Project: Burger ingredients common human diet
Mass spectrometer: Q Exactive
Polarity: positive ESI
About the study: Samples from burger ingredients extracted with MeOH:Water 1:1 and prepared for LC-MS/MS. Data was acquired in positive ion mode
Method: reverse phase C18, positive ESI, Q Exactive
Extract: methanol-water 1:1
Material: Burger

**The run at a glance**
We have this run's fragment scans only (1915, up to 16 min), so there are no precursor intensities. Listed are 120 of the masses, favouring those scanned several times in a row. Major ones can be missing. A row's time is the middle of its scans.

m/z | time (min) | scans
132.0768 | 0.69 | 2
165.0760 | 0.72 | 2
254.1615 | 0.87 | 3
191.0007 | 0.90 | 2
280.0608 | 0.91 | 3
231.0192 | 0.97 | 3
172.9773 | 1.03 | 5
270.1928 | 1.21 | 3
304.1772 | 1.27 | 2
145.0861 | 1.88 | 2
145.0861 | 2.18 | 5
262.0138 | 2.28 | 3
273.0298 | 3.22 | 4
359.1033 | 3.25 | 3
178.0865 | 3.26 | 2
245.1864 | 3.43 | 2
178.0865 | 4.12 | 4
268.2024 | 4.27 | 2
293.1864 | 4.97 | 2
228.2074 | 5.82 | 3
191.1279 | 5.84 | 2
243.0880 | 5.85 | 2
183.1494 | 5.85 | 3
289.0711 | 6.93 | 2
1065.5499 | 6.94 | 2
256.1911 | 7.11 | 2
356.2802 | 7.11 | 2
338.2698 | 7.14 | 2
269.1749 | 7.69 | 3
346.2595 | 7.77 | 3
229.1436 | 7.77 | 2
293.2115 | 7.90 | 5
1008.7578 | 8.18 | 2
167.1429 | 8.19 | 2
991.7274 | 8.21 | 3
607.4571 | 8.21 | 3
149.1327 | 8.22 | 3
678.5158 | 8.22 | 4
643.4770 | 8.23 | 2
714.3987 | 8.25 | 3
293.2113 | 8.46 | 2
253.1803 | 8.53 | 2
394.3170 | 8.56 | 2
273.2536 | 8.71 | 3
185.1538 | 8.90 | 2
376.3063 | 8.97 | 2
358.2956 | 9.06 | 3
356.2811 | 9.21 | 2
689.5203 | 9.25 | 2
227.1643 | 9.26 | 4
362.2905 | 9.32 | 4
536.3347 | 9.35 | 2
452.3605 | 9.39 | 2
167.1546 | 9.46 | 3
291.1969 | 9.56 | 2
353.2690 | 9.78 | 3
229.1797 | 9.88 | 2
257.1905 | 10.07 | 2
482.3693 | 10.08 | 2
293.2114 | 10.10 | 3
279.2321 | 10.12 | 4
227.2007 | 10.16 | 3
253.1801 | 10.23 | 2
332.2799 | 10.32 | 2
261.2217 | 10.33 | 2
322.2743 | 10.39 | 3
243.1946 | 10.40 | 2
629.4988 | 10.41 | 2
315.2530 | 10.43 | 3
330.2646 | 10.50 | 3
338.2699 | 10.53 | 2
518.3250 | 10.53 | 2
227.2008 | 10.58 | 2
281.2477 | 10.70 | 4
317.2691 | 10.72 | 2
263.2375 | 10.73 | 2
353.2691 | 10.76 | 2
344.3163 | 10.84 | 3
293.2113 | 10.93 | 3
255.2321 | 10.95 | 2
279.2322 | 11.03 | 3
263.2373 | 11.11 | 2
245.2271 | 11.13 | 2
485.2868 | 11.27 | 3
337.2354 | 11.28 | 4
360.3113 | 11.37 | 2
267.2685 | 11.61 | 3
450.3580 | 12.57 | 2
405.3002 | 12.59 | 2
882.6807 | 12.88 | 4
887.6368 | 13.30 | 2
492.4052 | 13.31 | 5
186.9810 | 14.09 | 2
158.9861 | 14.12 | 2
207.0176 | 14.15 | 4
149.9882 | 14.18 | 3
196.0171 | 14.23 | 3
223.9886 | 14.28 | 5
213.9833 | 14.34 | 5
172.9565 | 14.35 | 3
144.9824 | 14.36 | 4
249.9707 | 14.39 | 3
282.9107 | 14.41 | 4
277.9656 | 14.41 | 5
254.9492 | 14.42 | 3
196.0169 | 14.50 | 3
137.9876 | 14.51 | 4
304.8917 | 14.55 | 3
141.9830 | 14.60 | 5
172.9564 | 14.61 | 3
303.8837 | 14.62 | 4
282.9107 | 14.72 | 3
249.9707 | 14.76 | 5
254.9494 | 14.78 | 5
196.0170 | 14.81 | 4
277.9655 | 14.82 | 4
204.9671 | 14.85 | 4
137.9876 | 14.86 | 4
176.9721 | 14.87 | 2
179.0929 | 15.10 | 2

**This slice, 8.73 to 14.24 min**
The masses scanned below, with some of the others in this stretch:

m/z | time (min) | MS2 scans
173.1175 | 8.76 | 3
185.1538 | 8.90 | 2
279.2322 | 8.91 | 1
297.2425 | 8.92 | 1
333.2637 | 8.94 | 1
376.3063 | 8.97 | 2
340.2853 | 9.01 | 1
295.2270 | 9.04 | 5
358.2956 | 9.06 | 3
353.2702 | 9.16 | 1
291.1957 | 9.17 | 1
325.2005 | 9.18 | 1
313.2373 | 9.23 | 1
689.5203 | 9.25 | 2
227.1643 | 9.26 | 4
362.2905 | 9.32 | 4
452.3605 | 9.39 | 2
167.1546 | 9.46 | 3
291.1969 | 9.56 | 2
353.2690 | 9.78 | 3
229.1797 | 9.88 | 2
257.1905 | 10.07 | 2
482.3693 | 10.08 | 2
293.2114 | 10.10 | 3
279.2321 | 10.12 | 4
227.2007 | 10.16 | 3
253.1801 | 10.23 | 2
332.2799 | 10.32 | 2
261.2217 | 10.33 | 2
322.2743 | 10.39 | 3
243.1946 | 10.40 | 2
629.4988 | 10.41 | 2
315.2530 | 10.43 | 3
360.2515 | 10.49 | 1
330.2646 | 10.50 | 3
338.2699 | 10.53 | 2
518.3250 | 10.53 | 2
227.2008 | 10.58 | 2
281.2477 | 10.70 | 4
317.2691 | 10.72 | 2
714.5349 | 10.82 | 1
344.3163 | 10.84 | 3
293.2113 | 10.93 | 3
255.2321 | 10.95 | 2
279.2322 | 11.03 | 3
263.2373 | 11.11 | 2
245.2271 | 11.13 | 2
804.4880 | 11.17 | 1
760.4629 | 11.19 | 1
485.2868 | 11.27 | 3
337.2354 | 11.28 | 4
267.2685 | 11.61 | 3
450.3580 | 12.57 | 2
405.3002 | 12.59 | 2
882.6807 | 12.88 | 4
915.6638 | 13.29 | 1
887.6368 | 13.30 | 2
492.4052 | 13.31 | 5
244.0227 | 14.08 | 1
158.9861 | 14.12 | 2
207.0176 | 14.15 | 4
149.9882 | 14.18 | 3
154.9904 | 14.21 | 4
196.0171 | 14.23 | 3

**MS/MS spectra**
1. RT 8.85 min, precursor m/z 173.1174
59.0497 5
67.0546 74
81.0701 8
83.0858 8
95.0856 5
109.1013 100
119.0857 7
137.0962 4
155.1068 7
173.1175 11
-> Composition C9H17O3+; not identified further. Confidence 1.00.
Fragment ions: m/z 59.0497 C3H7O+ | m/z 67.0546 C5H7+ | m/z 81.0701 C6H9+ | m/z 83.0858 C6H11+ | m/z 95.0856 C7H11+ | m/z 109.1013 C8H13+ | m/z 119.0857 C9H11+ | m/z 155.1068 C9H15O2+ | m/z 173.1175 C9H17O3+ precursor

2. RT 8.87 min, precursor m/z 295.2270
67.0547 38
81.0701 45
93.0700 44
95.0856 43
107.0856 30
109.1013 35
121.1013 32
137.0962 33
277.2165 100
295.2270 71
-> Composition C18H31O3+; not identified further. Confidence 1.00.
Fragment ions: m/z 67.0547 C5H7+ | m/z 81.0701 C6H9+ | m/z 93.0700 C7H9+ | m/z 95.0856 C7H11+ | m/z 107.0856 C8H11+ | m/z 109.1013 C8H13+ | m/z 121.1013 C9H13+ | m/z 137.0962 C9H13O+ | m/z 277.2165 C18H29O2+ | m/z 295.2270 C18H31O3+ precursor

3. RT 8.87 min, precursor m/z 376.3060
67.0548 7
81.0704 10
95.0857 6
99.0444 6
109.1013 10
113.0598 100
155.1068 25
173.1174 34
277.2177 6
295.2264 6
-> Composition C20H42NO5+; not identified further. Confidence 0.98.
Fragment ions: m/z 67.0548 C5H7+ | m/z 81.0704 C6H9+ | m/z 95.0857 C7H11+ | m/z 99.0444 C5H7O2+ | m/z 109.1013 C8H13+ | m/z 113.0598 C6H9O2+ | m/z 155.1068 C9H15O2+ | m/z 173.1174 C9H17O3+ | m/z 295.2264 C18H31O3+
Structure candidates for C20H38O5 [M+NH4]+, most likely first: CC(=O)CCCCCCCCCCC(C)OC1OC(C)C(O)CC1O (in silico), p=5% | 9,10-dimethoxy-13-hydroxy-11-octadecenoic acid, CCCCCC(O)C=CC(OC)C(CCCCCCCC(=O)O)OC, p=5% | CC(=O)CCCCCCCCCCCCOC1OC(C)C(O)CC1O (in silico), p=5% | not listed, p=85%

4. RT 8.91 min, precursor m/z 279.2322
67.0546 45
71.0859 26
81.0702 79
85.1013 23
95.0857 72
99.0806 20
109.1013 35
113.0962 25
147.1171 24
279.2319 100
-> Composition C18H31O2+; not identified further. Confidence 1.00. Likely class: Fatty Acyls. May be an in-source fragment.
Fragment ions: m/z 67.0546 C5H7+ | m/z 71.0859 C5H11+ | m/z 81.0702 C6H9+ | m/z 85.1013 C6H13+ | m/z 95.0857 C7H11+ | m/z 99.0806 C6H11O+ | m/z 109.1013 C8H13+ | m/z 113.0962 C7H13O+ | m/z 147.1171 C11H15+ | m/z 279.2319 C18H31O2+ precursor

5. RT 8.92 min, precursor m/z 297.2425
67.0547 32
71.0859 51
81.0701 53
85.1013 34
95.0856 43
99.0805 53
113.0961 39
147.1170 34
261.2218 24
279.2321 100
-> Composition C18H33O3+; not identified further. Confidence 1.00.
Fragment ions: m/z 67.0547 C5H7+ | m/z 71.0859 C5H11+ | m/z 81.0701 C6H9+ | m/z 85.1013 C6H13+ | m/z 95.0856 C7H11+ | m/z 99.0805 C6H11O+ | m/z 113.0961 C7H13O+ | m/z 147.1170 C11H15+ | m/z 261.2218 C18H29O+ | m/z 279.2321 C18H31O2+

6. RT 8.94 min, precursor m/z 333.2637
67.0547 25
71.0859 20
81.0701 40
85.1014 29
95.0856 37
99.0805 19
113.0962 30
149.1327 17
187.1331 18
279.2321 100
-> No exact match. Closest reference: FA 18:1;O2 ([M+H]+ 315.2530), shifted by +18.0106 (+H2O). Ion formula C18H37O5+. Probably water added: a hydrated form, or a less dehydrated ion of the same compound; the site is not known.
Fragment ions: m/z 67.0547 C5H7+ | m/z 71.0859 C5H11+ | m/z 81.0701 C6H9+ | m/z 85.1014 C6H13+ | m/z 95.0856 C7H11+ | m/z 99.0805 C6H11O+ | m/z 113.0962 C7H13O+ | m/z 149.1327 C11H17+ | m/z 187.1331 C10H19O3+ | m/z 279.2321 C18H31O2+

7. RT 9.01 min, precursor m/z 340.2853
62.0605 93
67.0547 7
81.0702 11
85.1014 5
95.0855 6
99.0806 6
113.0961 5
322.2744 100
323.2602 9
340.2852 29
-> Composition C20H38NO3+; not identified further. Confidence 1.00.
Fragment ions: m/z 62.0605 C2H8NO+ | m/z 67.0547 C5H7+ | m/z 81.0702 C6H9+ | m/z 85.1014 C6H13+ | m/z 95.0855 C7H11+ | m/z 99.0806 C6H11O+ | m/z 113.0961 C7H13O+ | m/z 322.2744 C20H36NO2+ | m/z 340.2852 C20H38NO3+ precursor

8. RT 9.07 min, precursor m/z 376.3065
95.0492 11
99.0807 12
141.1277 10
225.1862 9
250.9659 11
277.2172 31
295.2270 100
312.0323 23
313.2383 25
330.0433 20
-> Ion C20H42NO5+, likely [M+NH4]+ of C20H38O5; structure open. Confidence 0.94. Likely class: Fatty Acyls.
Fragment ions: m/z 95.0492 C6H7O+ | m/z 99.0807 C6H11O+ | m/z 141.1277 C9H17O+ | m/z 277.2172 C18H29O2+ | m/z 295.2270 C18H31O3+ | m/z 313.2383 C18H33O4+
Structure candidates for C20H38O5 [M+NH4]+, most likely first: 9,13-dihydroxy-12-ethoxy-10-octadecenoic acid, CCCCCC(O)C(C=CC(O)CCCCCCCC(=O)O)OCC, p=8% | 9-ethoxy-12,13-dihydroxyoctadec-10-enoic acid, CCCCCC(O)C(O)C=CC(CCCCCCCC(=O)O)OCC, p=5% | 9,13-Dihydroxy-10-ethoxy-11-octadecenoic acid, CCCCCC(O)C=CC(OCC)C(O)CCCCCCCC(=O)O, p=4% | 13-ethoxy-9,10-dihydroxyoctadec-11-enoic acid, CCCCCC(C=CC(O)C(O)CCCCCCCC(=O)O)OCC, p=4% | not listed, p=79%

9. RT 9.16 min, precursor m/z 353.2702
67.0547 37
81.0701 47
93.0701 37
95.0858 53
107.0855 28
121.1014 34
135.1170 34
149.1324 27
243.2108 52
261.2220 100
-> Composition C21H37O4+; not identified further. Confidence 1.00.
Fragment ions: m/z 67.0547 C5H7+ | m/z 81.0701 C6H9+ | m/z 93.0701 C7H9+ | m/z 95.0858 C7H11+ | m/z 107.0855 C8H11+ | m/z 121.1014 C9H13+ | m/z 135.1170 C10H15+ | m/z 149.1324 C11H17+ | m/z 243.2108 C18H27+ | m/z 261.2220 C18H29O+

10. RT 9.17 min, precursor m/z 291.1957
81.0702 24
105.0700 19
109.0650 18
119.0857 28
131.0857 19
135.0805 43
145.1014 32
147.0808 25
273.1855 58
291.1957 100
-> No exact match. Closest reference: FA 18:2;O3 ([M+H-2H2O]+ 293.2111), shifted by -2.0157 (-H2). That gives C18H27O3+. The formula is firmer than the structure.
Fragment ions: m/z 81.0702 C6H9+ | m/z 105.0700 C8H9+ | m/z 109.0650 C7H9O+ | m/z 119.0857 C9H11+ | m/z 131.0857 C10H11+ | m/z 135.0805 C9H11O+ | m/z 145.1014 C11H13+ | m/z 147.0808 C10H11O+ | m/z 273.1855 C18H25O2+ | m/z 291.1957 C18H27O3+ precursor

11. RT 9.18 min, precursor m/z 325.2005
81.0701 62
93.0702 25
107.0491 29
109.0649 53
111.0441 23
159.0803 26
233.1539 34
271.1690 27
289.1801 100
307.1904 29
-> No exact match. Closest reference: FA 18:2;O3 ([M+H-H2O]+ 311.2217), shifted by +13.9793 (+O -H2). That gives C18H29O5+. The scaffold is a hypothesis.
Fragment ions: m/z 81.0701 C6H9+ | m/z 93.0702 C7H9+ | m/z 107.0491 C7H7O+ | m/z 109.0649 C7H9O+ | m/z 111.0441 C6H7O2+ | m/z 159.0803 C11H11O+ | m/z 271.1690 C18H23O2+ | m/z 289.1801 C18H25O3+ | m/z 307.1904 C18H27O4+

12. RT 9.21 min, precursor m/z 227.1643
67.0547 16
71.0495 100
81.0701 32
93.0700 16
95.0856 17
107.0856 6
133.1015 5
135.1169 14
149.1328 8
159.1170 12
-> Composition C13H23O3+; not identified further. Confidence 1.00. Likely class: Fatty Acyls.
Fragment ions: m/z 67.0547 C5H7+ | m/z 71.0495 C4H7O+ | m/z 81.0701 C6H9+ | m/z 93.0700 C7H9+ | m/z 95.0856 C7H11+ | m/z 107.0856 C8H11+ | m/z 133.1015 C10H13+ | m/z 135.1169 C10H15+ | m/z 149.1328 C11H17+ | m/z 159.1170 C12H15+

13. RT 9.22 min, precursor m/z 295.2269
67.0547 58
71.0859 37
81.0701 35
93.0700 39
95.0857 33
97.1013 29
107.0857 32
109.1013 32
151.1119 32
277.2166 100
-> Composition C18H31O3+; not identified further. Confidence 1.00.
Fragment ions: m/z 67.0547 C5H7+ | m/z 71.0859 C5H11+ | m/z 81.0701 C6H9+ | m/z 93.0700 C7H9+ | m/z 95.0857 C7H11+ | m/z 97.1013 C7H13+ | m/z 107.0857 C8H11+ | m/z 109.1013 C8H13+ | m/z 151.1119 C10H15O+ | m/z 277.2166 C18H29O2+

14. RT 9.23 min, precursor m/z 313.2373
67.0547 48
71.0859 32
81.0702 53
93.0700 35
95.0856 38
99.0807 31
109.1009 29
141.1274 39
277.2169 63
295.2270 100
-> Level 3: related to FA 18:3;O, with +H2O (+18.0106 Da). Ion formula C18H33O4+. Probably water added: a hydrated form, or a less dehydrated ion of the same compound; the site is not known. Treat the relationship as a lead only.
Fragment ions: m/z 67.0547 C5H7+ | m/z 71.0859 C5H11+ | m/z 81.0702 C6H9+ | m/z 93.0700 C7H9+ | m/z 95.0856 C7H11+ | m/z 99.0807 C6H11O+ | m/z 109.1009 C8H13+ | m/z 141.1274 C9H17O+ | m/z 277.2169 C18H29O2+ | m/z 295.2270 C18H31O3+

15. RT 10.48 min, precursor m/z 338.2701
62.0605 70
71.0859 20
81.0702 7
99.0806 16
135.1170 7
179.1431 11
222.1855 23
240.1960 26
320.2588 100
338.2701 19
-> Likely the lipid NAE 18:3;O (C20H35NO3, [M+H]+). Confidence 0.81.
Fragment ions: m/z 62.0605 C2H8NO+ | m/z 71.0859 C5H11+ | m/z 81.0702 C6H9+ | m/z 99.0806 C6H11O+ | m/z 135.1170 C10H15+ | m/z 179.1431 C12H19O+ | m/z 222.1855 C14H24NO+ | m/z 240.1960 C14H26NO2+ | m/z 320.2588 C20H34NO2+ | m/z 338.2701 C20H36NO3+ precursor

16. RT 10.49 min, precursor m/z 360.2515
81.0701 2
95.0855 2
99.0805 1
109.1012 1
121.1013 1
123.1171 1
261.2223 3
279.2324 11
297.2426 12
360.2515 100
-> Appears at about the same time as scan 15, and together they fit one molecule, C20H35NO3, as [M+H]+ there and [M+Na]+ here. Likely the lipid NAE 18:3;O (C20H35NO3, [M+Na]+). Another ion of the same compound would help confirm this. Confidence 0.76.
Fragment ions: m/z 81.0701 C6H9+ | m/z 95.0855 C7H11+ | m/z 99.0805 C6H11O+ | m/z 109.1012 C8H13+ | m/z 121.1013 C9H13+ | m/z 123.1171 C9H15+ | m/z 261.2223 C18H29O+ | m/z 279.2324 C18H31O2+ | m/z 297.2426 C18H33O3+ | m/z 360.2515 C20H35NNaO3+ precursor

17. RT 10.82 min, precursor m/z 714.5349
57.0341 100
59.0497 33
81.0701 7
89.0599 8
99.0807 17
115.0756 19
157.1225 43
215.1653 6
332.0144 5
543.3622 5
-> Tentative composition C36H76NO12+. Confidence 0.57.
Fragment ions: m/z 57.0341 C3H5O+ | m/z 59.0497 C3H7O+ | m/z 81.0701 C6H9+ | m/z 89.0599 C4H9O2+ | m/z 99.0807 C6H11O+ | m/z 115.0756 C6H11O2+ | m/z 157.1225 C9H17O2+ | m/z 215.1653 C12H23O3+
Structure candidates for C36H72O12 [M+NH4]+, most likely first: C=CCOCC(C)OCC(C)OCC(C)OCC(C)OCC(C)OCC(C)OCC(C)OCC(C)OCC(C)OCC(C)OCC(C)O (in silico), p=14% | not listed, p=86%

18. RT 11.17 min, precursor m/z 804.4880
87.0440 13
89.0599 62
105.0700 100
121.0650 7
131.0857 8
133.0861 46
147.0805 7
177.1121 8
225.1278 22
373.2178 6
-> Ion C44H70NO12+, likely [M+NH4]+ of C44H66O12; structure open. Confidence 0.71.
Fragment ions: m/z 87.0440 C4H7O2+ | m/z 105.0700 C8H9+ | m/z 121.0650 C8H9O+ | m/z 131.0857 C10H11+ | m/z 147.0805 C10H11O+ | m/z 225.1278 C16H17O+ | m/z 373.2178 C26H29O2+

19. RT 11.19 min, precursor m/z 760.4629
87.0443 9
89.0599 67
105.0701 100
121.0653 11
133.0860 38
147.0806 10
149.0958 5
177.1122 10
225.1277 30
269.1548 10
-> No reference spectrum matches. Formula: undetermined. Small ions: 133.0860 C6H13O3+, 121.0653 C8H9O+, 105.0701 C8H9+, 89.0599 C4H9O2+, 87.0443 C4H7O2+. Commonly read as 133.0860 (polyethylene glycol unit), 89.0599 (polyethylene glycol unit), though other structures fit.

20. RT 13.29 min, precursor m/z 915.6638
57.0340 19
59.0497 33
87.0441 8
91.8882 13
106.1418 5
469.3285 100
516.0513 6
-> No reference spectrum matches. Formula: undetermined. Small ions: 87.0441 C4H7O2+, 59.0497 C3H7O+, 57.0340 C3H5O+.

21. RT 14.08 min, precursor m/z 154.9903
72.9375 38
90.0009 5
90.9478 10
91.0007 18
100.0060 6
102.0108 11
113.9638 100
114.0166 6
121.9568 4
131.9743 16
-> Likely iron adduct ion: FeC4H7N2O+. Confidence 0.86.

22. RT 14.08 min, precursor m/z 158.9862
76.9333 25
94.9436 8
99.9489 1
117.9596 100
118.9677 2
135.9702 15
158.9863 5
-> Reads as inorganic or metal-containing ion. Confidence 0.80.

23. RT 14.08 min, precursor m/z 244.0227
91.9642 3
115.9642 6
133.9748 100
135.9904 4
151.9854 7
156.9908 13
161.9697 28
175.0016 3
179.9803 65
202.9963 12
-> Reads as inorganic or metal-containing ion. Confidence 0.80.

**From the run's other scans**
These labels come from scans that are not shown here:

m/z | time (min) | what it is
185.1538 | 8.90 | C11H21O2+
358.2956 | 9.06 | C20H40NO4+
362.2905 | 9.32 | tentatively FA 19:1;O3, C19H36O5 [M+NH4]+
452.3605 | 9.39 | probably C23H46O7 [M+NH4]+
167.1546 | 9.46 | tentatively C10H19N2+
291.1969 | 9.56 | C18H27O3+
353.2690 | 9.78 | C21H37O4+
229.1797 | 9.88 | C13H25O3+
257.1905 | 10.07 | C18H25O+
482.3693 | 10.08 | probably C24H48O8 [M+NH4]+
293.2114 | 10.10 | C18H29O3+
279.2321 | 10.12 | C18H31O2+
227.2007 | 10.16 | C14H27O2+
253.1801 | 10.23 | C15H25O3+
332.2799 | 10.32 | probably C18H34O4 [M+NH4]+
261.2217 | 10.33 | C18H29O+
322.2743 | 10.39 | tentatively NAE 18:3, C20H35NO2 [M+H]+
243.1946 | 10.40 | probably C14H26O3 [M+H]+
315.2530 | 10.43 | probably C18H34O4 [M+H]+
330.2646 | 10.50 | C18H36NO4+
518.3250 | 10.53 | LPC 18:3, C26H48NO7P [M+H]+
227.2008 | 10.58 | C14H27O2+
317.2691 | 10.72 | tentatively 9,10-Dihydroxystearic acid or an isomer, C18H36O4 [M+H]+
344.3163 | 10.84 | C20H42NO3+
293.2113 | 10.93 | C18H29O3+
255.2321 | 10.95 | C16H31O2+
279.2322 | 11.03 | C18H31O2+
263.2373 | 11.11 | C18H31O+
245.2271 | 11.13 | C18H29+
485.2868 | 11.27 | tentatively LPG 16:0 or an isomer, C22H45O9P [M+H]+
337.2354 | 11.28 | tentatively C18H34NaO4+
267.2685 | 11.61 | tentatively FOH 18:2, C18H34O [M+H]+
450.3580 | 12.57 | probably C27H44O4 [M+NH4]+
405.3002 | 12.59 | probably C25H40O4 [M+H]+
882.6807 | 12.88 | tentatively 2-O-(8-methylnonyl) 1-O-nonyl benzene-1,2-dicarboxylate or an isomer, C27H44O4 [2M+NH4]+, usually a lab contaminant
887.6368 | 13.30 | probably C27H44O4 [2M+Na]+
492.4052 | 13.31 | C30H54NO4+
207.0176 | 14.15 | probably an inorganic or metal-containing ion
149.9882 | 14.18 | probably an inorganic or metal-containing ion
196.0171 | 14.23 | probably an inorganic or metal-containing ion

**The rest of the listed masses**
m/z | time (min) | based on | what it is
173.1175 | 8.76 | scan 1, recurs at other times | C9H17O3+ (perhaps background, or a peak's tail)
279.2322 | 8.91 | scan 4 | C18H31O2+
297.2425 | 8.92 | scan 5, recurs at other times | C18H33O3+ (perhaps background, or a peak's tail)
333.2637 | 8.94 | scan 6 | C18H37O5+
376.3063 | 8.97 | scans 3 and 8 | probably C20H38O5 [M+NH4]+
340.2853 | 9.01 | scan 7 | C20H38NO3+
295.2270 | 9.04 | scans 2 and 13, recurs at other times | C18H31O3+ (perhaps background, or a peak's tail)
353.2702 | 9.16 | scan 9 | C21H37O4+
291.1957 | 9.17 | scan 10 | C18H27O3+
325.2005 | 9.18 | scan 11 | C18H29O5+
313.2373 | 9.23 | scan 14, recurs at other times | C18H33O4+ (perhaps background, or a peak's tail)
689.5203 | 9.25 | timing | probably [2M+H]+ of the molecule that gives 362.2905 (tentatively FA 19:1;O3)
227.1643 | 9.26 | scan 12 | C13H23O3+
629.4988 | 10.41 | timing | probably [2M+H]+ of the molecule that gives 315.2530 (C18H34O4)
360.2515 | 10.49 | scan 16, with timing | probably [M+Na]+ of the molecule that gives 338.2699 (likely NAE 18:3;O)
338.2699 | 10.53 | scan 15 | likely NAE 18:3;O, C20H35NO3 [M+H]+
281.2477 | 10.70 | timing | probably [M+H-2H2O]+ of the molecule that gives 317.2691 (tentatively 9,10-Dihydroxystearic acid or an isomer)
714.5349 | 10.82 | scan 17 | tentatively C36H76NO12+
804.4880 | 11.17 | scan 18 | probably C44H66O12 [M+NH4]+
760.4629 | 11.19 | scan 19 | unknown
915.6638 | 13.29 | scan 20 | unknown
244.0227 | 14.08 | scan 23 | probably an inorganic or metal-containing ion
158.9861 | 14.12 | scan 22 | probably an inorganic or metal-containing ion
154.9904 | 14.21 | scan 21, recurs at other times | probably an iron adduct ion (perhaps background, or a peak's tail)

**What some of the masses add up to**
- At 9.32 min, 2 masses probably come from one molecule, tentatively FA 19:1;O3 (C19H36O5): 362.2905 [M+NH4]+ and 689.5203 [2M+H]+.
- At 10.43 min, 2 masses probably come from one molecule, C18H34O4: 315.2530 [M+H]+ and 629.4988 [2M+H]+.
- At 10.53 min, 2 masses probably come from one molecule, likely NAE 18:3;O (C20H35NO3): 338.2699 [M+H]+ and 360.2515 [M+Na]+.
- At 10.72 min, 2 masses probably come from one molecule, tentatively 9,10-Dihydroxystearic acid or an isomer (C18H36O4): 317.2691 [M+H]+ and 281.2477 [M+H-2H2O]+.